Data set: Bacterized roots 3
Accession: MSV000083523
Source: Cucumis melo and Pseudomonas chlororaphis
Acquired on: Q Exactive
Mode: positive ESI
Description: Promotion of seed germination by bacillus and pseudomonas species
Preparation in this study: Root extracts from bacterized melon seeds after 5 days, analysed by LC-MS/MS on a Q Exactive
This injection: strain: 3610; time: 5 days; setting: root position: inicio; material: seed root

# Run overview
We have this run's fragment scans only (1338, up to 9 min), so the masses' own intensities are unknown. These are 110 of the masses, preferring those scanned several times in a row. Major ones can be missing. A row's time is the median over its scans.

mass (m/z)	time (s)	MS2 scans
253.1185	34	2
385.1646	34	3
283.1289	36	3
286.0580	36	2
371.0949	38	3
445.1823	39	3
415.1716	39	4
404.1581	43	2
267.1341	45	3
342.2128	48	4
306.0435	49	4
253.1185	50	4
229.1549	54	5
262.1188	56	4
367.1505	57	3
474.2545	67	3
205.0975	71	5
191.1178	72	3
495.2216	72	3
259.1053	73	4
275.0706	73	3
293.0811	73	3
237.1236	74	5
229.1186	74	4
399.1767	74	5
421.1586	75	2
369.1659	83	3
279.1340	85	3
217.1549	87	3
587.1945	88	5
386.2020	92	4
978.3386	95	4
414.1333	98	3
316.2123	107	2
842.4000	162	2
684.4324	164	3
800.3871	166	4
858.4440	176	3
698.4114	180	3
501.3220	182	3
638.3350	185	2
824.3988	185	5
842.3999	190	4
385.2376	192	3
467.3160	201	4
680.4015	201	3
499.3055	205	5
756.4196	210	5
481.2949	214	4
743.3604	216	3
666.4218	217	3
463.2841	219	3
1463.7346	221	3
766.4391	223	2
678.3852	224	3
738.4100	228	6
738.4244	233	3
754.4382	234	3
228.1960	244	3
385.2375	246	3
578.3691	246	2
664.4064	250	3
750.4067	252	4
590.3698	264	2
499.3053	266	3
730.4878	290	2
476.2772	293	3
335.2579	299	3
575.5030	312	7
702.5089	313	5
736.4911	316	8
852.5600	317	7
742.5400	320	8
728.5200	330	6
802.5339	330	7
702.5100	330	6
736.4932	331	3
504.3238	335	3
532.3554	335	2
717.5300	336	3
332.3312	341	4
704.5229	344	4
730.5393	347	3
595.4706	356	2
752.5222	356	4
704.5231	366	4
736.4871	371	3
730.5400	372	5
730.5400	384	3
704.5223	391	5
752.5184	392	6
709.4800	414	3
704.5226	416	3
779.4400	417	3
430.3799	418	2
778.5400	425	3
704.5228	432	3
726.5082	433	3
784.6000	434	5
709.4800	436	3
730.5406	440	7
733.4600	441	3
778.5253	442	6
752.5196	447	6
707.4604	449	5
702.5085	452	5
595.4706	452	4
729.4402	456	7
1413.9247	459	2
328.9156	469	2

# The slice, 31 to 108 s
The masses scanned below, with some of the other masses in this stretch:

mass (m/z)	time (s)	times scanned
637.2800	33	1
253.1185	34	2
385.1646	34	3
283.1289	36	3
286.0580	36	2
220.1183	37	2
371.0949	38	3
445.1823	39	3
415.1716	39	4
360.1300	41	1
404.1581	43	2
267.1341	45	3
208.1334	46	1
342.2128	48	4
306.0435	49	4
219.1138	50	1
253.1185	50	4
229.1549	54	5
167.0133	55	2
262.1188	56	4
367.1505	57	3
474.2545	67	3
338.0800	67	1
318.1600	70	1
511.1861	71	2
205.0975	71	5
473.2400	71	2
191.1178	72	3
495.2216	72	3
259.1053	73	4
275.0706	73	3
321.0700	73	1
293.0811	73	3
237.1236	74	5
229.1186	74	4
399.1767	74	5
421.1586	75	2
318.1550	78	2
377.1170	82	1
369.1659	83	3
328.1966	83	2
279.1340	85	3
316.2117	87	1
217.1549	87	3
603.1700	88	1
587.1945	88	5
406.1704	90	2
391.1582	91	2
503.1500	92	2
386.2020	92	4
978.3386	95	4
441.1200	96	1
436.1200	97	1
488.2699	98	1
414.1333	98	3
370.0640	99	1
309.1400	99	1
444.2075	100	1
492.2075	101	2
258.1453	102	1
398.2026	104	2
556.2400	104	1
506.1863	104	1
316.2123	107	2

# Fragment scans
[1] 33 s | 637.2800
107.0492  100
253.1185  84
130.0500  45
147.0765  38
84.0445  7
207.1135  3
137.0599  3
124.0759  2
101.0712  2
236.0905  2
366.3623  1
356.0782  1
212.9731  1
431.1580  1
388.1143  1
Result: Fragments with one fitting formula: 147.0765 C5H11N2O3+, 130.0500 C5H8NO3+, 107.0492 C7H7O+, 84.0445 C4H6NO+.

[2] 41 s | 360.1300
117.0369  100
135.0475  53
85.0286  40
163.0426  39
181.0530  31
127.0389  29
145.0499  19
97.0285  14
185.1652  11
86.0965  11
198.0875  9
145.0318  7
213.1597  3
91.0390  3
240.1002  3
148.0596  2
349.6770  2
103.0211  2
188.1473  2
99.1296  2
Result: Fragments with one fitting formula: 127.0389 C6H7O3+, 97.0285 C5H5O2+, 86.0965 C5H12N+, 85.0286 C4H5O2+. Tentative formulas, best first: C16H26NO4S2+ 0.13.

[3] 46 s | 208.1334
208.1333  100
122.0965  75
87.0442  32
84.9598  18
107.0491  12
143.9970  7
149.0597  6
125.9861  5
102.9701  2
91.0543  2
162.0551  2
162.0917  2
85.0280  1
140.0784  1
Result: Likely formula C12H18NO2 ([M]+, ion C12H18NO2+). Confidence 0.88.
Candidates for C12H18NO2 [M]+, with the chance of each: 4-(2,4,6-trimethylpyridin-1-ium-1-yl)butanoic acid, Cc1cc(C)[n+](CCCC(=O)O)c(C)c1, p=0.35; none of these, p=0.65
Fragment ions: m/z 87.0442 C4H7O2+; m/z 107.0491 C7H7O+; m/z 122.0965 C8H12N+ loss of C4H6O2; m/z 149.0597 C9H9O2+ loss of C3H9N; m/z 208.1333 C12H18NO2+ precursor

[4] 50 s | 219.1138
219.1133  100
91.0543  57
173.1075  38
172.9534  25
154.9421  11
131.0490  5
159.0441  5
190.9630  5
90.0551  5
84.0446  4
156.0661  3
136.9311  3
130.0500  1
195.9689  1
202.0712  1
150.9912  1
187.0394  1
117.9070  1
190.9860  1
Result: Likely formula C12H14N2O2 ([M+H]+, ion C12H15N2O2+). A better scan would help confirm this. Confidence 0.77.
Fragment ions: m/z 84.0446 C4H6NO+; m/z 90.0551 C3H8NO2+; m/z 91.0543 C7H7+; m/z 131.0490 C9H7O+ loss of C3H8N2O; m/z 159.0441 C10H7O2+ loss of C2H8N2; m/z 173.1075 C11H13N2+ loss of CH2O2; m/z 219.1133 C12H15N2O2+ precursor

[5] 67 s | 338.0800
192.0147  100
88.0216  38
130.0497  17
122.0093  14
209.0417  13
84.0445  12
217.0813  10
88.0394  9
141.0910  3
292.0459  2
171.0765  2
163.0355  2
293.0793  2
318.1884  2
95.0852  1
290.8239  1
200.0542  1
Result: Tentative formulas, best first: C15H17FN3OS2+ 0.89. If right, neutral C15H16FN3OS2, [M+H]+. Assuming C15H17FN3OS2+: fragments: 217.0813 C9H14FN2OS+, 209.0417 C14H9S+, 122.0093 C3H8NS2+, 88.0216 C3H6NS+, 84.0445 C4H6NO+.

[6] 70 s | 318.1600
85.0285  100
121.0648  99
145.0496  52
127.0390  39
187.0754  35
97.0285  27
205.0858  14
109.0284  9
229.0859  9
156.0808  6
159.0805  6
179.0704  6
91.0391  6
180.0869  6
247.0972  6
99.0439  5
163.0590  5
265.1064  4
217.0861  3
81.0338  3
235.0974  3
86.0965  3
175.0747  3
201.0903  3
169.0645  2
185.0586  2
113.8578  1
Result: Fragments with one fitting formula: 156.0808 C11H10N+, 121.0648 C8H9O+, 109.0284 C6H5O2+, 99.0439 C5H7O2+, 97.0285 C5H5O2+, 91.0391 C3H7O3+, 85.0285 C4H5O2+.

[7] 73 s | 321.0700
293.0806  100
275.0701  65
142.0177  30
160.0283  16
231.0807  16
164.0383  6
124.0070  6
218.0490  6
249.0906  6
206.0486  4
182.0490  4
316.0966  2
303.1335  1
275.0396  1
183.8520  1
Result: Likely calcium adduct ion: CaC14H19NO3S+. Confidence 0.52.

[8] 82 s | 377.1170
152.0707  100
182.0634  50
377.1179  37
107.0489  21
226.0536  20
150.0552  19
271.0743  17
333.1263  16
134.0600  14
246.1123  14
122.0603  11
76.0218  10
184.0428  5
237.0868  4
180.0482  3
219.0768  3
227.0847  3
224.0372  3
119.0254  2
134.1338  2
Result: Ion formula probably C18H21N2O5S+. Confidence 0.81.
Fragment ions: m/z 76.0218 C2H6NS+; m/z 107.0489 C7H7O+; m/z 122.0603 C7H8NO+; m/z 134.0600 C8H8NO+; m/z 150.0552 C8H8NO2+; m/z 152.0707 C8H10NO2+; m/z 182.0634 C9H12NOS+; m/z 184.0428 C8H10NO2S+; m/z 226.0536 C10H12NO3S+; m/z 246.1123 C14H16NO3+; m/z 271.0743 C11H15N2O4S+; m/z 333.1263 C17H21N2O3S+ loss of CO2; m/z 377.1179 C18H21N2O5S+ precursor

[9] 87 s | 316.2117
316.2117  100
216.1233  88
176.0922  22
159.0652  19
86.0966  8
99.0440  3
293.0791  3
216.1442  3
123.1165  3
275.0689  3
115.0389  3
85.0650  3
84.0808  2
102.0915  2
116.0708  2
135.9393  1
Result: [M+H]+ of C16H29NO5; best candidate, uncertain: COC(=O)CCC(=O)OCCN1C(C)(C)CC(O)CC1(C)C. Confidence 0.65.
Candidates for C16H29NO5 [M+H]+, with the chance of each: COC(=O)CCC(=O)OCCN1C(C)(C)CC(O)CC1(C)C, p=0.65; C=C(CC(=O)OC)OOCCN1C(C)(C)CC(O)CC1(C)C, p=0.06; COC(=O)CCC(=O)OCCN1C(C)(C)CCC(O)C1(C)C, p=0.03; none of these, p=0.26
Fragment ions: m/z 86.0966 C5H12N+; m/z 159.0652 C7H11O4+; m/z 176.0922 C7H14NO4+; m/z 216.1233 C10H18NO4+; m/z 316.2117 C16H30NO5+ precursor

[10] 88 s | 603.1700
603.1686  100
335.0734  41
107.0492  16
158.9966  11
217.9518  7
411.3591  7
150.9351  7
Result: Likely formula C27H32O14 ([M+Na]+, ion C27H32NaO14+). A better scan would help confirm this. Confidence 0.82.
Fragment ions: m/z 107.0492 C7H7O+; m/z 335.0734 C14H16NaO8+; m/z 603.1686 C27H32NaO14+ precursor

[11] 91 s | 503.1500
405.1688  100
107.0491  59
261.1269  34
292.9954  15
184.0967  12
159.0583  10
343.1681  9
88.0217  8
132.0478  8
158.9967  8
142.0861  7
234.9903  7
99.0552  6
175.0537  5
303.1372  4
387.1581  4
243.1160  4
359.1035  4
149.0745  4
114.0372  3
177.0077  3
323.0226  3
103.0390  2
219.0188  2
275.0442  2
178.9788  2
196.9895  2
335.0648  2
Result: Fragments with one fitting formula: 142.0861 C7H12NO2+, 107.0491 C7H7O+, 99.0552 C4H7N2O+.

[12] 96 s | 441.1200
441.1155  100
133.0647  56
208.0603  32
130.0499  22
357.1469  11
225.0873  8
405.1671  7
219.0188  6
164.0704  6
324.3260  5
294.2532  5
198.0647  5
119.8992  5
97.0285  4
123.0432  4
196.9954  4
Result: Fragments with one fitting formula: 130.0499 C5H8NO3+, 97.0285 C5H5O2+.

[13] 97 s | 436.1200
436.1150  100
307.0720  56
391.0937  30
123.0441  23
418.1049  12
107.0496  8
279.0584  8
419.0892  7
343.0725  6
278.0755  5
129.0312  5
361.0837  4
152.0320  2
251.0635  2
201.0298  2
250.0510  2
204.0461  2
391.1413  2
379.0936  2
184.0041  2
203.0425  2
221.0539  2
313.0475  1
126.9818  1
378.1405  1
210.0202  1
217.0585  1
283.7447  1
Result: Fragments with one fitting formula: 123.0441 C7H7O2+, 107.0496 C7H7O+.

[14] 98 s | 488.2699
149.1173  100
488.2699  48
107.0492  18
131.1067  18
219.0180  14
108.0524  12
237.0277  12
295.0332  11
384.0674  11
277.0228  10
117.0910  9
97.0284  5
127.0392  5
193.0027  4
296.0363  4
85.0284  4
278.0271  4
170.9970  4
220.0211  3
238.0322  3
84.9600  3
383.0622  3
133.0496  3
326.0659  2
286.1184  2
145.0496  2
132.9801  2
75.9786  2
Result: The ion is C20H42NO12+. Confidence 0.92.
Fragment ions: m/z 85.0284 C4H5O2+; m/z 97.0284 C5H5O2+; m/z 107.0492 C7H7O+; m/z 117.0910 C6H13O2+; m/z 127.0392 C6H7O3+; m/z 131.1067 C7H15O2+; m/z 149.1173 C7H17O3+; m/z 488.2699 C20H42NO12+ precursor

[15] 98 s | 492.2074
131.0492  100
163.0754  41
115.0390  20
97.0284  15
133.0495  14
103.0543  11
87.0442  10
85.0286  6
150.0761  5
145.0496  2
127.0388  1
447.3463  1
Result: Likely formula C21H30O12 ([M+NH4]+, ion C21H34NO12+). Confidence 1.00.
Candidates for C21H30O12 [M+NH4]+, with the chance of each: COc1cc(C=CCO)ccc1OC1OC(CO)C(O)C(OC2OCC(O)(CO)C2O)C1O, p=0.06; COc1cc(C=CCOC2OC(COC3OCC(O)(CO)C3O)C(O)C(O)C2O)ccc1O, p=0.04; COc1cc(C=CCO)ccc1OC1OC(COC2OCC(O)(CO)C2O)C(O)C(O)C1O, p=0.04; none of these, p=0.86
Fragment ions: m/z 85.0286 C4H5O2+; m/z 87.0442 C4H7O2+; m/z 97.0284 C5H5O2+; m/z 103.0543 C8H7+; m/z 115.0390 C5H7O3+; m/z 131.0492 C9H7O+; m/z 133.0495 C5H9O4+; m/z 150.0761 C5H12NO4+; m/z 163.0754 C10H11O2+

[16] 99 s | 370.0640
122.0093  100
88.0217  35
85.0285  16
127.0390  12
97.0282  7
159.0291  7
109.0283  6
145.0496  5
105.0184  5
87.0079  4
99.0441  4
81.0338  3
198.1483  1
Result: Likely formula C12H19NO8S2 ([M+H]+, ion C12H20NO8S2+). Confidence 0.90. Likely class: Organooxygen compounds.
Candidates for C12H19NO8S2 [M+H]+, with the chance of each: CN(C)C(=S)SC1OC(COC(=O)CC(=O)O)C(O)C(O)C1O (in silico), p=0.17; none of these, p=0.83
Fragment ions: m/z 85.0285 C4H5O2+; m/z 87.0079 C3H3O3+; m/z 88.0217 C3H6NS+; m/z 97.0282 C5H5O2+; m/z 105.0184 C3H5O4+; m/z 109.0283 C6H5O2+; m/z 127.0390 C6H7O3+; m/z 145.0496 C6H9O4+

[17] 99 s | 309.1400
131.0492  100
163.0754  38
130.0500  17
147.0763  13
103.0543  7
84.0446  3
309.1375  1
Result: Fragments with one fitting formula: 147.0763 C5H11N2O3+, 130.0500 C5H8NO3+, 103.0543 C8H7+.

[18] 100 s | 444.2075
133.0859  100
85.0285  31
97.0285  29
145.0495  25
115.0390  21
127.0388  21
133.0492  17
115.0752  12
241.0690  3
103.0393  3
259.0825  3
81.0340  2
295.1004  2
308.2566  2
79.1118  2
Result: Likely formula C17H30O12 ([M+NH4]+, ion C17H34NO12+). Confidence 0.99. Likely class: Fatty Acyls.
Fragment ions: m/z 85.0285 C4H5O2+; m/z 97.0285 C5H5O2+; m/z 115.0390 C5H7O3+; m/z 115.0752 C6H11O2+; m/z 127.0388 C6H7O3+; m/z 133.0492 C5H9O4+; m/z 133.0859 C6H13O3+; m/z 145.0495 C6H9O4+

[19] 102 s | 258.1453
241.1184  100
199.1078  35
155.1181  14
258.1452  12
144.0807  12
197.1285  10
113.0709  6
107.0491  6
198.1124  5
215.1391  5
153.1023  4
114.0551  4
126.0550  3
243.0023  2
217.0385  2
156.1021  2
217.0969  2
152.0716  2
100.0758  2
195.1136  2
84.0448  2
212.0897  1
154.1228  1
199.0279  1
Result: Likely formula C11H19N3O4 ([M+H]+, ion C11H20N3O4+). Confidence 0.83.
Fragment ions: m/z 107.0491 C7H7O+; m/z 113.0709 C5H9N2O+; m/z 114.0551 C5H8NO2+; m/z 144.0807 C10H10N+; m/z 153.1023 C8H13N2O+; m/z 155.1181 C8H15N2O+; m/z 197.1285 C10H17N2O2+ loss of CH3NO2; m/z 198.1124 C10H16NO3+ loss of CH4N2O; m/z 199.1078 C9H15N2O3+ loss of C2H5NO; m/z 215.1391 C10H19N2O3+ loss of HNCO; m/z 241.1184 C11H17N2O4+ loss of NH3; m/z 258.1452 C11H20N3O4+ precursor

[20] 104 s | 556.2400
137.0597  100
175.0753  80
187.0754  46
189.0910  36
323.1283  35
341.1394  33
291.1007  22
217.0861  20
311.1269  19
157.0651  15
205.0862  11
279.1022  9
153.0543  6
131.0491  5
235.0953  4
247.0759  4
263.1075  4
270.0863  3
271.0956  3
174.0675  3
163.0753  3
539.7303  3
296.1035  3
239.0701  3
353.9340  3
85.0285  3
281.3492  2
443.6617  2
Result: Level 2: C26H34O12 | [M+NH4]+ | OC1C(CO)OC(Oc2ccc(C3OCC(C(O)c4ccc(O)c(OC)c4)C3CO)cc2OC)C(O)C1O No standard was run, so an isomer is possible. (Lignans, neolignans and related compounds > Lignan glycosides).
Fragment ions: m/z 137.0597 C8H9O2+; m/z 153.0543 C8H9O3+; m/z 157.0651 C11H9O+; m/z 163.0753 C10H11O2+; m/z 175.0753 C11H11O2+; m/z 187.0754 C12H11O2+; m/z 189.0910 C12H13O2+; m/z 205.0862 C12H13O3+; m/z 217.0861 C13H13O3+; m/z 271.0956 C16H15O4+; m/z 279.1022 C18H15O3+; m/z 291.1007 C19H15O3+

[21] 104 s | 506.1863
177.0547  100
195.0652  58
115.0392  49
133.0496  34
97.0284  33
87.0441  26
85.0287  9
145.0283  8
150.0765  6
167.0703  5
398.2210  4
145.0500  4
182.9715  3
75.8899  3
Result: Likely COc1cc(C=CC(=O)O)ccc1OC1OC(CO)C(O)C(O)C1OC1OCC(O)(CO)C1O or a close isomer (C21H28O13, [M+NH4]+). Confidence 0.89.
Candidates for C21H28O13 [M+NH4]+, with the chance of each: COc1cc(C=CC(=O)O)ccc1OC1OC(CO)C(O)C(O)C1OC1OCC(O)(CO)C1O, p=0.24; none of these, p=0.76
Fragment ions: m/z 85.0287 C4H5O2+; m/z 87.0441 C4H7O2+; m/z 97.0284 C5H5O2+; m/z 115.0392 C5H7O3+; m/z 133.0496 C5H9O4+; m/z 145.0283 C9H5O2+; m/z 150.0765 C5H12NO4+; m/z 167.0703 C9H11O3+; m/z 177.0547 C10H9O3+; m/z 195.0652 C10H11O4+

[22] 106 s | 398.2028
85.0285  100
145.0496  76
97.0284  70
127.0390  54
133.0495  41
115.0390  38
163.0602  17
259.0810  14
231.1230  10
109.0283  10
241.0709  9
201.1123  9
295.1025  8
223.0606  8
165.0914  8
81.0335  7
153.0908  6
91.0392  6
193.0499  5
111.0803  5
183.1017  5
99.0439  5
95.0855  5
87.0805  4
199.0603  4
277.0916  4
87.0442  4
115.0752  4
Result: Tentatively C=C(C)CCOC1OC(COC2OCC(O)C(O)C2O)C(O)C(O)C1O or a related isomer (C16H28O10, [M+NH4]+). Confidence 0.52.
Candidates for C16H28O10 [M+NH4]+, with the chance of each: C=C(C)CCOC1OC(COC2OCC(O)C(O)C2O)C(O)C(O)C1O, p=0.08; C=C(C)CCOC1OC(COC2OC(CO)C(O)C2O)C(O)C(O)C1O, p=0.05; CCC=CCOC1OC(COC2OCC(O)C(O)C2O)C(O)C(O)C1O, p=0.05; none of these, p=0.82
Fragment ions: m/z 81.0335 C5H5O+; m/z 85.0285 C4H5O2+; m/z 87.0805 C5H11O+; m/z 91.0392 C3H7O3+; m/z 95.0855 C7H11+; m/z 97.0284 C5H5O2+; m/z 99.0439 C5H7O2+; m/z 109.0283 C6H5O2+; m/z 111.0803 C7H11O+; m/z 115.0390 C5H7O3+; m/z 127.0390 C6H7O3+; m/z 133.0495 C5H9O4+; m/z 145.0496 C6H9O4+; m/z 153.0908 C9H13O2+; m/z 163.0602 C6H11O5+; m/z 165.0914 C10H13O2+; m/z 183.1017 C10H15O3+; m/z 193.0499 C10H9O4+; m/z 199.0603 C9H11O5+; m/z 201.1123 C10H17O4+; m/z 231.1230 C11H19O5+; m/z 295.1025 C11H19O9+

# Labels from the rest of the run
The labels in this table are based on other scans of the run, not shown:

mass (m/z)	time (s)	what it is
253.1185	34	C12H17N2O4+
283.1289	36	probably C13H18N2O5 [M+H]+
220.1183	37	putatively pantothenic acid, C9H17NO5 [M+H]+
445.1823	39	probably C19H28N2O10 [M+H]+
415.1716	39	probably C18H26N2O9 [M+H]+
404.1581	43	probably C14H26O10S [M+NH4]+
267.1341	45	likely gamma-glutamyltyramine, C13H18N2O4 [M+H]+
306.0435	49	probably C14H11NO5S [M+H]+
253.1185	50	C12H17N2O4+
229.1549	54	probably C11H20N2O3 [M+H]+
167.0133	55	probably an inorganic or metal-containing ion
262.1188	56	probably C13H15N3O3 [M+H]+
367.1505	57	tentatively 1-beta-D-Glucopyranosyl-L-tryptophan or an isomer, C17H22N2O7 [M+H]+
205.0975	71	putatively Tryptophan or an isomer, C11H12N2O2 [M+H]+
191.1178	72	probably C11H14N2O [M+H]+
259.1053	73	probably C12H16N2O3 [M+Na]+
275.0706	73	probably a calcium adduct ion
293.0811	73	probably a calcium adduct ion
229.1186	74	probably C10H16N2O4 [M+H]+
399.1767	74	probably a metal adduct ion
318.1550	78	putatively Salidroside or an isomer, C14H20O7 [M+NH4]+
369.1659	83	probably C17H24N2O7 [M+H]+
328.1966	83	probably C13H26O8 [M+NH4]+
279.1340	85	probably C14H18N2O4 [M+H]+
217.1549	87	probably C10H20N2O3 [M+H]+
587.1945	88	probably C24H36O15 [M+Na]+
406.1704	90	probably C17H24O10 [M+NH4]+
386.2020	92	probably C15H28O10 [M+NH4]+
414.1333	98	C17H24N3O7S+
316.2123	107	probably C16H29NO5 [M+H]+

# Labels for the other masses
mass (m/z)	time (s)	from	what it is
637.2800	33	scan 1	no label
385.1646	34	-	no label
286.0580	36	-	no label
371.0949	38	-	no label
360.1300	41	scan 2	no label
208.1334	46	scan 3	probably C12H18NO2 [M]+
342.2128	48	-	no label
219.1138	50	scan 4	probably C12H14N2O2 [M+H]+
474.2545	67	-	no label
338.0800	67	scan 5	no label
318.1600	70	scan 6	no label
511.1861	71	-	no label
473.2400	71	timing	probably [2M+H]+ of the molecule that gives 259.1053 (C12H16N2O3)
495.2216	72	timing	probably [2M+Na]+ of the molecule that gives 259.1053 (C12H16N2O3)
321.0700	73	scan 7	probably a calcium adduct ion
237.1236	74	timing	probably [M+H]+ of the molecule that gives 259.1053 (C12H16N2O3)
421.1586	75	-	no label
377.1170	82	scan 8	tentatively C18H21N2O5S+
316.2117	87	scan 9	tentatively COC(=O)CCC(=O)OCCN1C(C)(C)CC(O)CC1(C)C, C16H29NO5 [M+H]+, usually a lab contaminant
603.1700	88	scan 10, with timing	probably C27H32O14 [M+Na]+, though it may just be [M+K]+ of the molecule that gives 587.1945 (C24H36O15)
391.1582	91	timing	probably [M+Na]+ of the molecule that gives 386.2020 (C15H28O10)
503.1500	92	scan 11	no label
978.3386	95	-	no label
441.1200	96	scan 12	no label
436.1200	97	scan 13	no label
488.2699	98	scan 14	C20H42NO12+
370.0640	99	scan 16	probably C12H19NO8S2 [M+H]+
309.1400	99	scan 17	no label
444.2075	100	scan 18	probably C17H30O12 [M+NH4]+
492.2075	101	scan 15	probably C21H30O12 [M+NH4]+
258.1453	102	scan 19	probably C11H19N3O4 [M+H]+
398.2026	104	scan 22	tentatively C=C(C)CCOC1OC(COC2OCC(O)C(O)C2O)C(O)C(O)C1O or an isomer, C16H28O10 [M+NH4]+
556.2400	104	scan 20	putatively COc1cc(C(O)C2COC(c3ccc(OC4OC(CO)C(O)C(O)C4O)c(OC)c3)C2CO)ccc1O or an isomer, C26H34O12 [M+NH4]+
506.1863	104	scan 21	likely COc1cc(C=CC(=O)O)ccc1OC1OC(CO)C(O)C(O)C1OC1OCC(O)(CO)C1O or an isomer, C21H28O13 [M+NH4]+

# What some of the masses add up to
- At 73 s, 4 masses probably come from one molecule, C12H16N2O3: 259.1053 [M+Na]+, 237.1236 [M+H]+, 473.2400 [2M+H]+ and 495.2216 [2M+Na]+.
- At 92 s, 2 masses probably come from one molecule, C15H28O10: 386.2020 [M+NH4]+ and 391.1582 [M+Na]+.